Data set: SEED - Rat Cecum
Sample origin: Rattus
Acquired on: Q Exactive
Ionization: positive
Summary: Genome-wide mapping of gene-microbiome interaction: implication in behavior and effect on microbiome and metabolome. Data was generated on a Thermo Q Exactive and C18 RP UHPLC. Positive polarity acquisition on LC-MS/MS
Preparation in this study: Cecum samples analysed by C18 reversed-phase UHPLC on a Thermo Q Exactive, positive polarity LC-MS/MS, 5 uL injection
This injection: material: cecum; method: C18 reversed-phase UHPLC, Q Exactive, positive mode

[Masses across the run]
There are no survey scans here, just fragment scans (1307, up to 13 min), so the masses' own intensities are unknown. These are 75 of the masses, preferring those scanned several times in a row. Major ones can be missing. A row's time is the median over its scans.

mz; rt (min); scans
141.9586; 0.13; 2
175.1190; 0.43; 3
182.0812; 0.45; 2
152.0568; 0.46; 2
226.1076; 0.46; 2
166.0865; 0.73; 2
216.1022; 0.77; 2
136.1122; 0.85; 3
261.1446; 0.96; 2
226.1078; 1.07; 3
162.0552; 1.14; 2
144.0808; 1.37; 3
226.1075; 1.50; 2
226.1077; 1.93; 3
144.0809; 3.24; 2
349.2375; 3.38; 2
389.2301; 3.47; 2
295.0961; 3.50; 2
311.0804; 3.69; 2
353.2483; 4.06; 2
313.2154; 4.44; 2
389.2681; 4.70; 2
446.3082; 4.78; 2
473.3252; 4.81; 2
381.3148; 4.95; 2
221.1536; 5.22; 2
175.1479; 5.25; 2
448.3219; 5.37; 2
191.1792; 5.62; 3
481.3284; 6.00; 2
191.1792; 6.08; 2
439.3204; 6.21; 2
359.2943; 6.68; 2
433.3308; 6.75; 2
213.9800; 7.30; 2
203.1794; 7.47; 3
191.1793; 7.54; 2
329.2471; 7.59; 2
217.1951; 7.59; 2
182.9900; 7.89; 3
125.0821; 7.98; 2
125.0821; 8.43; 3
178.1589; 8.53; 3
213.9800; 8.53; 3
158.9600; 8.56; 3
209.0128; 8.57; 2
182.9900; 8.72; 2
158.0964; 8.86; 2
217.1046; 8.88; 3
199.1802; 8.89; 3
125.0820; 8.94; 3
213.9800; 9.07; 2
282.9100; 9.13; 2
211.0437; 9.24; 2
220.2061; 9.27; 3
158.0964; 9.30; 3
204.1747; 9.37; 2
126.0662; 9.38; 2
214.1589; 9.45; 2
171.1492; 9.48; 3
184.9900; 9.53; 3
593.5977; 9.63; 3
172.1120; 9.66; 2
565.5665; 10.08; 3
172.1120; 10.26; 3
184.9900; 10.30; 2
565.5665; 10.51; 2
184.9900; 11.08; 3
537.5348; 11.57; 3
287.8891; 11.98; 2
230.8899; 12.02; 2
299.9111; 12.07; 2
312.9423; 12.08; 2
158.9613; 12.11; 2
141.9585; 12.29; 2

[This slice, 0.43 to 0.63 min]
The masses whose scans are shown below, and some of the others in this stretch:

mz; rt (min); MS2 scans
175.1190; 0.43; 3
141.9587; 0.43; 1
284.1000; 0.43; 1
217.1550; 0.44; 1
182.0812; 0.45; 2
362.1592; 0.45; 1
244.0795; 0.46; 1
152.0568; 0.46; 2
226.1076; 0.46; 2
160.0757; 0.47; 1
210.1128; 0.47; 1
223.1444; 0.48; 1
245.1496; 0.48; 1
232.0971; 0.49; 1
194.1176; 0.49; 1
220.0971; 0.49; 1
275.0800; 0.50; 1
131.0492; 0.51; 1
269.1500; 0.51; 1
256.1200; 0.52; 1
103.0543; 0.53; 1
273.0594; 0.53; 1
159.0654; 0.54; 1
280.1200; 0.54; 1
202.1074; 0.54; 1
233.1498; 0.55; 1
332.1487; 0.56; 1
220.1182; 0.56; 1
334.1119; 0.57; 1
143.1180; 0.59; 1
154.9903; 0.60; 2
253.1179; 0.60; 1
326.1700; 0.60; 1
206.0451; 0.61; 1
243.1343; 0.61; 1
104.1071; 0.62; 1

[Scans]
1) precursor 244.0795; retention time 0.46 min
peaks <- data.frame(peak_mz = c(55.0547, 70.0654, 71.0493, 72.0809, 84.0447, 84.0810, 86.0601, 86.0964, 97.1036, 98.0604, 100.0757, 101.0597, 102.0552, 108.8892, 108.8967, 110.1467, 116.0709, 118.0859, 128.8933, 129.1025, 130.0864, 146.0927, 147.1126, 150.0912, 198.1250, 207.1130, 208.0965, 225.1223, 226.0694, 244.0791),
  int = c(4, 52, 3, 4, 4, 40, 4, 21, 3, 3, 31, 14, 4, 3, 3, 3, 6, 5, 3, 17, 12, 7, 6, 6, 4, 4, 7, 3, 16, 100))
C8H15NNaO6+; most likely C8H15NO6 as [M+Na]+. No structure assigned. A better scan would help confirm this. Estimated probability 0.71.
Chance of each structure for C8H15NO6 [M+Na]+:
N-Acetyl-D-Mannosamine, CC(=O)NC(C=O)C(O)C(O)C(O)CO (11%)
N-acetylglucosamine, CC(=O)NC1C(O)OC(CO)C(O)C1O (4%)
none of these (85%)
Fragment ions:
244.0791 C8H15NNaO6+ precursor
226.0694 C8H13NNaO5+ loss of H2O
130.0864 C6H12NO2+ loss of C2H3NaO4
118.0859 C5H12NO2+ loss of C3H3NaO4
116.0709 C5H10NO2+ loss of C3H5NaO4
102.0552 C4H8NO2+ loss of C4H7NaO4
101.0597 C5H9O2+ loss of C3H6NNaO4
100.0757 C5H10NO+ loss of C3H5NaO5
98.0604 C5H8NO+ loss of C3H7NaO5
86.0964 C5H12N+ loss of C3H3NaO6
86.0601 C4H8NO+ loss of C4H7NaO5
84.0810 C5H10N+ loss of C3H5NaO6
84.0447 C4H6NO+ loss of C4H9NaO5
72.0809 C4H10N+ loss of C4H5NaO6
71.0493 C4H7O+ loss of C4H8NNaO5
70.0654 C4H8N+ loss of C4H7NaO6
55.0547 C4H7+ loss of C4H8NNaO6

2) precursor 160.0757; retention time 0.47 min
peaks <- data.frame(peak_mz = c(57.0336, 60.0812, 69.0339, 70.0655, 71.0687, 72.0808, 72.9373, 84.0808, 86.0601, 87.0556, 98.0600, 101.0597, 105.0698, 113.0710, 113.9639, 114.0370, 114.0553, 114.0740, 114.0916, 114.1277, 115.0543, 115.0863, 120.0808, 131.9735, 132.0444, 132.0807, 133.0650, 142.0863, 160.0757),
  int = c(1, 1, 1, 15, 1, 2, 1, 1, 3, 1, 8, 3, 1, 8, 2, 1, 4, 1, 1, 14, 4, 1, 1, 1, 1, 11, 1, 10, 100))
C10H10NO+; most likely C10H9NO as [M+H]+. No structure assigned.

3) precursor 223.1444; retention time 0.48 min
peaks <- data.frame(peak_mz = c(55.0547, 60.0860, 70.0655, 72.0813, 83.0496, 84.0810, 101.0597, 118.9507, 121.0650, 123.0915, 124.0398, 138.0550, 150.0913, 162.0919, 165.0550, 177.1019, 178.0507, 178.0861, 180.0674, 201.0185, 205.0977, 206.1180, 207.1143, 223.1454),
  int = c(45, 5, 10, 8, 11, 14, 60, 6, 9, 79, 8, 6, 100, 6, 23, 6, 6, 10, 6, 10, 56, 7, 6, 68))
Ion formula C12H19N2O2+; adduct and structure open. A better scan would help confirm this. Estimated probability 0.90.
Fragment ions:
223.1454 C12H19N2O2+ precursor
206.1180 C12H16NO2+ loss of NH3
178.0861 C10H12NO2+ loss of C2H7N
177.1019 C10H13N2O+ loss of C2H6O
162.0919 C10H12NO+ loss of C2H7NO
150.0913 C9H12NO+ loss of C3H7NO
138.0550 C7H8NO2+ loss of C5H11N
124.0398 C6H6NO2+ loss of C6H13N
123.0915 C7H11N2+ loss of C5H8O2
121.0650 C8H9O+ loss of C4H10N2O
101.0597 C5H9O2+ loss of C7H10N2
84.0810 C5H10N+ loss of C7H9NO2
83.0496 C5H7O+ loss of C7H12N2O
72.0813 C4H10N+ loss of C8H9NO2
70.0655 C4H8N+ loss of C8H11NO2
55.0547 C4H7+ loss of C8H12N2O2

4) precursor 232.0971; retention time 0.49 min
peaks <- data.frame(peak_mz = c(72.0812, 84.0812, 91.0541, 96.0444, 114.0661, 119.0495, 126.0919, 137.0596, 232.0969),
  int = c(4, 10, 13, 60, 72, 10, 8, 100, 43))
Tentative composition C13H14NO3+. Estimated probability 0.58.
Chance of each structure for C13H14NO3 [M]+:
Oc1ccc[n+](CCc2ccc(O)c(O)c2)c1 (in silico) (18%)
none of these (82%)
Fragment ions:
232.0969 C13H14NO3+ precursor
137.0596 C8H9O2+ loss of C5H5NO
119.0495 C8H7O+ loss of C5H7NO2
96.0444 C5H6NO+ loss of C8H8O2
91.0541 C7H7+ loss of C6H7NO3
84.0812 C5H10N+ loss of C8H4O3

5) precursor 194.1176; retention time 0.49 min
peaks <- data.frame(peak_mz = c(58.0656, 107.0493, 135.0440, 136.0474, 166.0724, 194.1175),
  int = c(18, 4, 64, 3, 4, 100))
[M]+ of C11H16NO2; best candidate, uncertain: (4-carboxyphenyl)methyl-trimethylazanium, C[N+](C)(C)Cc1ccc(C(=O)O)cc1. Estimated probability 0.57.
Chance of each structure for C11H16NO2 [M]+:
(4-carboxyphenyl)methyl-trimethylazanium, C[N+](C)(C)Cc1ccc(C(=O)O)cc1 (57%)
(3-carboxyphenyl)methyl-trimethylazanium, C[N+](C)(C)Cc1cccc(C(=O)O)c1 (6%)
none of these (37%)
Fragment ions:
194.1175 C11H16NO2+ precursor
135.0440 C8H7O2+ loss of C3H9N
107.0493 C7H7O+ loss of C4H9NO
58.0656 C3H8N+ loss of C8H8O2

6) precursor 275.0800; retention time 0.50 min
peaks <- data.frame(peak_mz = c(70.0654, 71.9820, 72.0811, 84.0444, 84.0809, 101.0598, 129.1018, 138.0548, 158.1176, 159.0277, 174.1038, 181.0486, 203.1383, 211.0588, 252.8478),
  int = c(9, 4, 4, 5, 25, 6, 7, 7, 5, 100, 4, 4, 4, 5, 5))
Fragments with one fitting formula: 158.1176 C8H16NO2+, 138.0548 C7H8NO2+, 101.0598 C5H9O2+, 84.0809 C5H10N+, 70.0654 C4H8N+. Commonly read as 84.0809 (lysine or pipecolate immonium), though other structures fit. No formula scored well. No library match.

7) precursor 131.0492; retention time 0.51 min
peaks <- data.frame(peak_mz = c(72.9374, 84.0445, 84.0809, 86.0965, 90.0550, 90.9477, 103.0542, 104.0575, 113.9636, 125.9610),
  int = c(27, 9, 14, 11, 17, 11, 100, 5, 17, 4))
Losses from the precursor: CO to 103.0542. Fragments with one fitting formula: 103.0542 C8H7+, 84.0809 C5H10N+. No formula scored well. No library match.

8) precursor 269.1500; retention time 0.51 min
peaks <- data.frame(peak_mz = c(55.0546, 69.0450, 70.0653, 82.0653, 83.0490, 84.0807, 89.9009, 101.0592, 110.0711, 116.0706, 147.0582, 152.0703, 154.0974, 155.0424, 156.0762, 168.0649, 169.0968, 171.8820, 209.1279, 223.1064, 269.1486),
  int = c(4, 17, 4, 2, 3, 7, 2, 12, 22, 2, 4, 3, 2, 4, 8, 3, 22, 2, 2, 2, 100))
Fragments with one fitting formula: 169.0968 C8H13N2O2+, 152.0703 C8H10NO2+, 116.0706 C5H10NO2+, 110.0711 C5H8N3+, 84.0807 C5H10N+, 83.0490 C5H7O+, 82.0653 C5H8N+, 70.0653 C4H8N+, 69.0450 C3H5N2+, 55.0546 C4H7+. Commonly read as 110.0711 (histidine immonium), 84.0807 (lysine or pipecolate immonium), 70.0653 (proline immonium), though other structures fit. No formula scored well. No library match.

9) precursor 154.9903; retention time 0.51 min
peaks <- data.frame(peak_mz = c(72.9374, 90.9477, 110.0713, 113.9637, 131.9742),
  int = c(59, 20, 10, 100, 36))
Likely inorganic or metal-containing ion. Estimated probability 0.80.

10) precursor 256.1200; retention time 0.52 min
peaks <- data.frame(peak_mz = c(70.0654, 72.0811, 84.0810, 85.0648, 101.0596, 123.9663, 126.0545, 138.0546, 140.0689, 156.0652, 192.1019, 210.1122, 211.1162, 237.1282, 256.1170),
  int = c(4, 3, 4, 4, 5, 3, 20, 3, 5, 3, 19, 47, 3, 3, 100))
Fragments with one fitting formula: 85.0648 C5H9O+, 84.0810 C5H10N+, 72.0811 C4H10N+, 70.0654 C4H8N+. No formula scored well. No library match.

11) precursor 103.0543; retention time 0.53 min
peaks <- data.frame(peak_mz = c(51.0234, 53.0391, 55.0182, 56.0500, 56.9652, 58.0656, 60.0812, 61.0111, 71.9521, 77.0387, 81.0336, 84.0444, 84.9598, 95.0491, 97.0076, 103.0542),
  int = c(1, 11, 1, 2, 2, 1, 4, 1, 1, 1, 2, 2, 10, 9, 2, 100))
Ion formula C8H7+; adduct and structure open. A better scan would help confirm this.

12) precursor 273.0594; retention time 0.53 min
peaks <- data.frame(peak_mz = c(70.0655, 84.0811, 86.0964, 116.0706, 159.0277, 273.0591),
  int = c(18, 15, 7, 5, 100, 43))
C10H10N4NaO4+; most likely C10H10N4O4 as [M+Na]+. No structure assigned. Estimated probability 0.80.
Chance of each structure for C10H10N4O4 [M+Na]+:
O=c1[nH]cnc2c1ncn2C1OC(CO)C2OC21 (9%)
O=c1[nH]cnc2c1ncn2C1OC(CO)=CC1O (3%)
none of these (88%)
Fragment ions:
273.0591 C10H10N4NaO4+ precursor
159.0277 C5H4N4NaO+ loss of C5H6O3
70.0655 C4H8N+

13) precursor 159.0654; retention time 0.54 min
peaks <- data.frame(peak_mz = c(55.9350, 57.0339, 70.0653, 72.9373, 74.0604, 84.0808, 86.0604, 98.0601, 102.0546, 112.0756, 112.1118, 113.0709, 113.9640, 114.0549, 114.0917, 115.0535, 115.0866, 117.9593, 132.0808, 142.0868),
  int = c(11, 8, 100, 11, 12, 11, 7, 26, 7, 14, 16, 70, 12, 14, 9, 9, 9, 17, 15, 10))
Fragments with one fitting formula: 114.0549 C5H8NO2+, 113.0709 C5H9N2O+, 102.0546 C4H8NO2+, 98.0601 C5H8NO+, 86.0604 C4H8NO+, 57.0339 C3H5O+. No formula scored well. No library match.

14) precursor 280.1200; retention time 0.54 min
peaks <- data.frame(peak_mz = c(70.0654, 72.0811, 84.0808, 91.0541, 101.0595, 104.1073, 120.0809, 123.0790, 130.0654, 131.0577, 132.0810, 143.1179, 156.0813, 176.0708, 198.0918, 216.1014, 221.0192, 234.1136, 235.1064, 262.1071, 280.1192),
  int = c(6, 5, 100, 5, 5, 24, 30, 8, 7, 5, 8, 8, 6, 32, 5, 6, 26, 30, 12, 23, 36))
Tentative composition C14H18NO5+. Estimated probability 0.73.
Fragment ions:
280.1192 C14H18NO5+ precursor
262.1071 C14H16NO4+ loss of H2O
216.1014 C13H14NO2+ loss of CH2O2 + H2O
198.0918 C13H12NO+
176.0708 C10H10NO2+ loss of C4H8O3
156.0813 C11H10N+ loss of C3H8O5
132.0810 C9H10N+ loss of C5H8O5
130.0654 C9H8N+ loss of C5H10O5
120.0809 C8H10N+ loss of C6H8O5
101.0595 C5H9O2+ loss of C9H9NO3
91.0541 C7H7+ loss of C7H11NO5
84.0808 C5H10N+ loss of C9H8O5
72.0811 C4H10N+
70.0654 C4H8N+

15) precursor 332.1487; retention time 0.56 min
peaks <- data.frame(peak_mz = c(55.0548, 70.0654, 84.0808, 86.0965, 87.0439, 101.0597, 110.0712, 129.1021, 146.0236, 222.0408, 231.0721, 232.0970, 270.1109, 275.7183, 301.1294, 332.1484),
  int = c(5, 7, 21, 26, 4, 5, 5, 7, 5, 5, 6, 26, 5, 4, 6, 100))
Tentative composition C18H22NO5+. A better scan would help confirm this. Estimated probability 0.82.
Chance of each structure for C18H21NO5 [M+H]+:
Undulatine, COc1c2c(cc3c1OCO3)C13CCN(C2)C1CC(OC)C1OC13 (24%)
none of these (76%)
Fragment ions:
332.1484 C18H22NO5+ precursor
232.0970 C13H14NO3+ loss of C5H8O2
101.0597 C5H9O2+
87.0439 C4H7O2+
86.0965 C5H12N+
84.0808 C5H10N+
70.0654 C4H8N+
55.0548 C4H7+

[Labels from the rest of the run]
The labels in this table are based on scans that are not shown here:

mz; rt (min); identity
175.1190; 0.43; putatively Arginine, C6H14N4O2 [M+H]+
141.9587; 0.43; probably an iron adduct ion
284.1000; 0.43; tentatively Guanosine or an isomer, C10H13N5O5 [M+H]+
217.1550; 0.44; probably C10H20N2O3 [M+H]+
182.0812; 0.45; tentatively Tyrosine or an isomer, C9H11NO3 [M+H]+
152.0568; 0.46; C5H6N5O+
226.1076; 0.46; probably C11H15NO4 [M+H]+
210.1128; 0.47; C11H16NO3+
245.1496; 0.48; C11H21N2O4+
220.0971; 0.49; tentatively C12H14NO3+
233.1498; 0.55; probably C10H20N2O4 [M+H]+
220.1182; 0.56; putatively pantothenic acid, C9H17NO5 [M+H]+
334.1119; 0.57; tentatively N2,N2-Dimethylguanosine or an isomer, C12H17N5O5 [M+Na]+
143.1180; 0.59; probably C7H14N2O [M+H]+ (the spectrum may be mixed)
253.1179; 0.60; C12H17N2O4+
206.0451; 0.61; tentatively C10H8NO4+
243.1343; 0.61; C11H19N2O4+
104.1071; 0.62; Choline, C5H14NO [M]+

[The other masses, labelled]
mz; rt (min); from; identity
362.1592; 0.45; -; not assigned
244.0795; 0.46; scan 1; probably C8H15NO6 [M+Na]+
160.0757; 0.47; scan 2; probably C10H9NO [M+H]+
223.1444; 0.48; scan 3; probably C12H19N2O2+
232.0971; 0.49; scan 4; tentatively C13H14NO3+
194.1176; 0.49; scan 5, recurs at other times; tentatively (4-carboxyphenyl)methyl-trimethylazanium, C11H16NO2 [M]+, usually a lab contaminant (perhaps background, or a peak's tail)
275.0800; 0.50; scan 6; not assigned
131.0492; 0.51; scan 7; not assigned
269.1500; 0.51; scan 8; not assigned
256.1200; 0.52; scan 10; not assigned
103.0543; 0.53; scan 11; probably C8H7+
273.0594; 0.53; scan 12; probably C10H10N4O4 [M+Na]+
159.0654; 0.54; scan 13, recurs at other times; not assigned (perhaps background, or a peak's tail)
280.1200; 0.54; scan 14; tentatively C14H18NO5+
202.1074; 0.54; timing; probably [M+H-H2O]+ of the molecule that gives 220.1182 (putatively pantothenic acid)
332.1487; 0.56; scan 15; tentatively C18H22NO5+
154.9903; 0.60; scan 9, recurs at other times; probably an inorganic or metal-containing ion (perhaps background, or a peak's tail)
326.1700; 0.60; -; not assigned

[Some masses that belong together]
- At 0.56 min, 2 masses probably come from one molecule, putatively pantothenic acid (C9H17NO5): 220.1182 [M+H]+ and 202.1074 [M+H-H2O]+.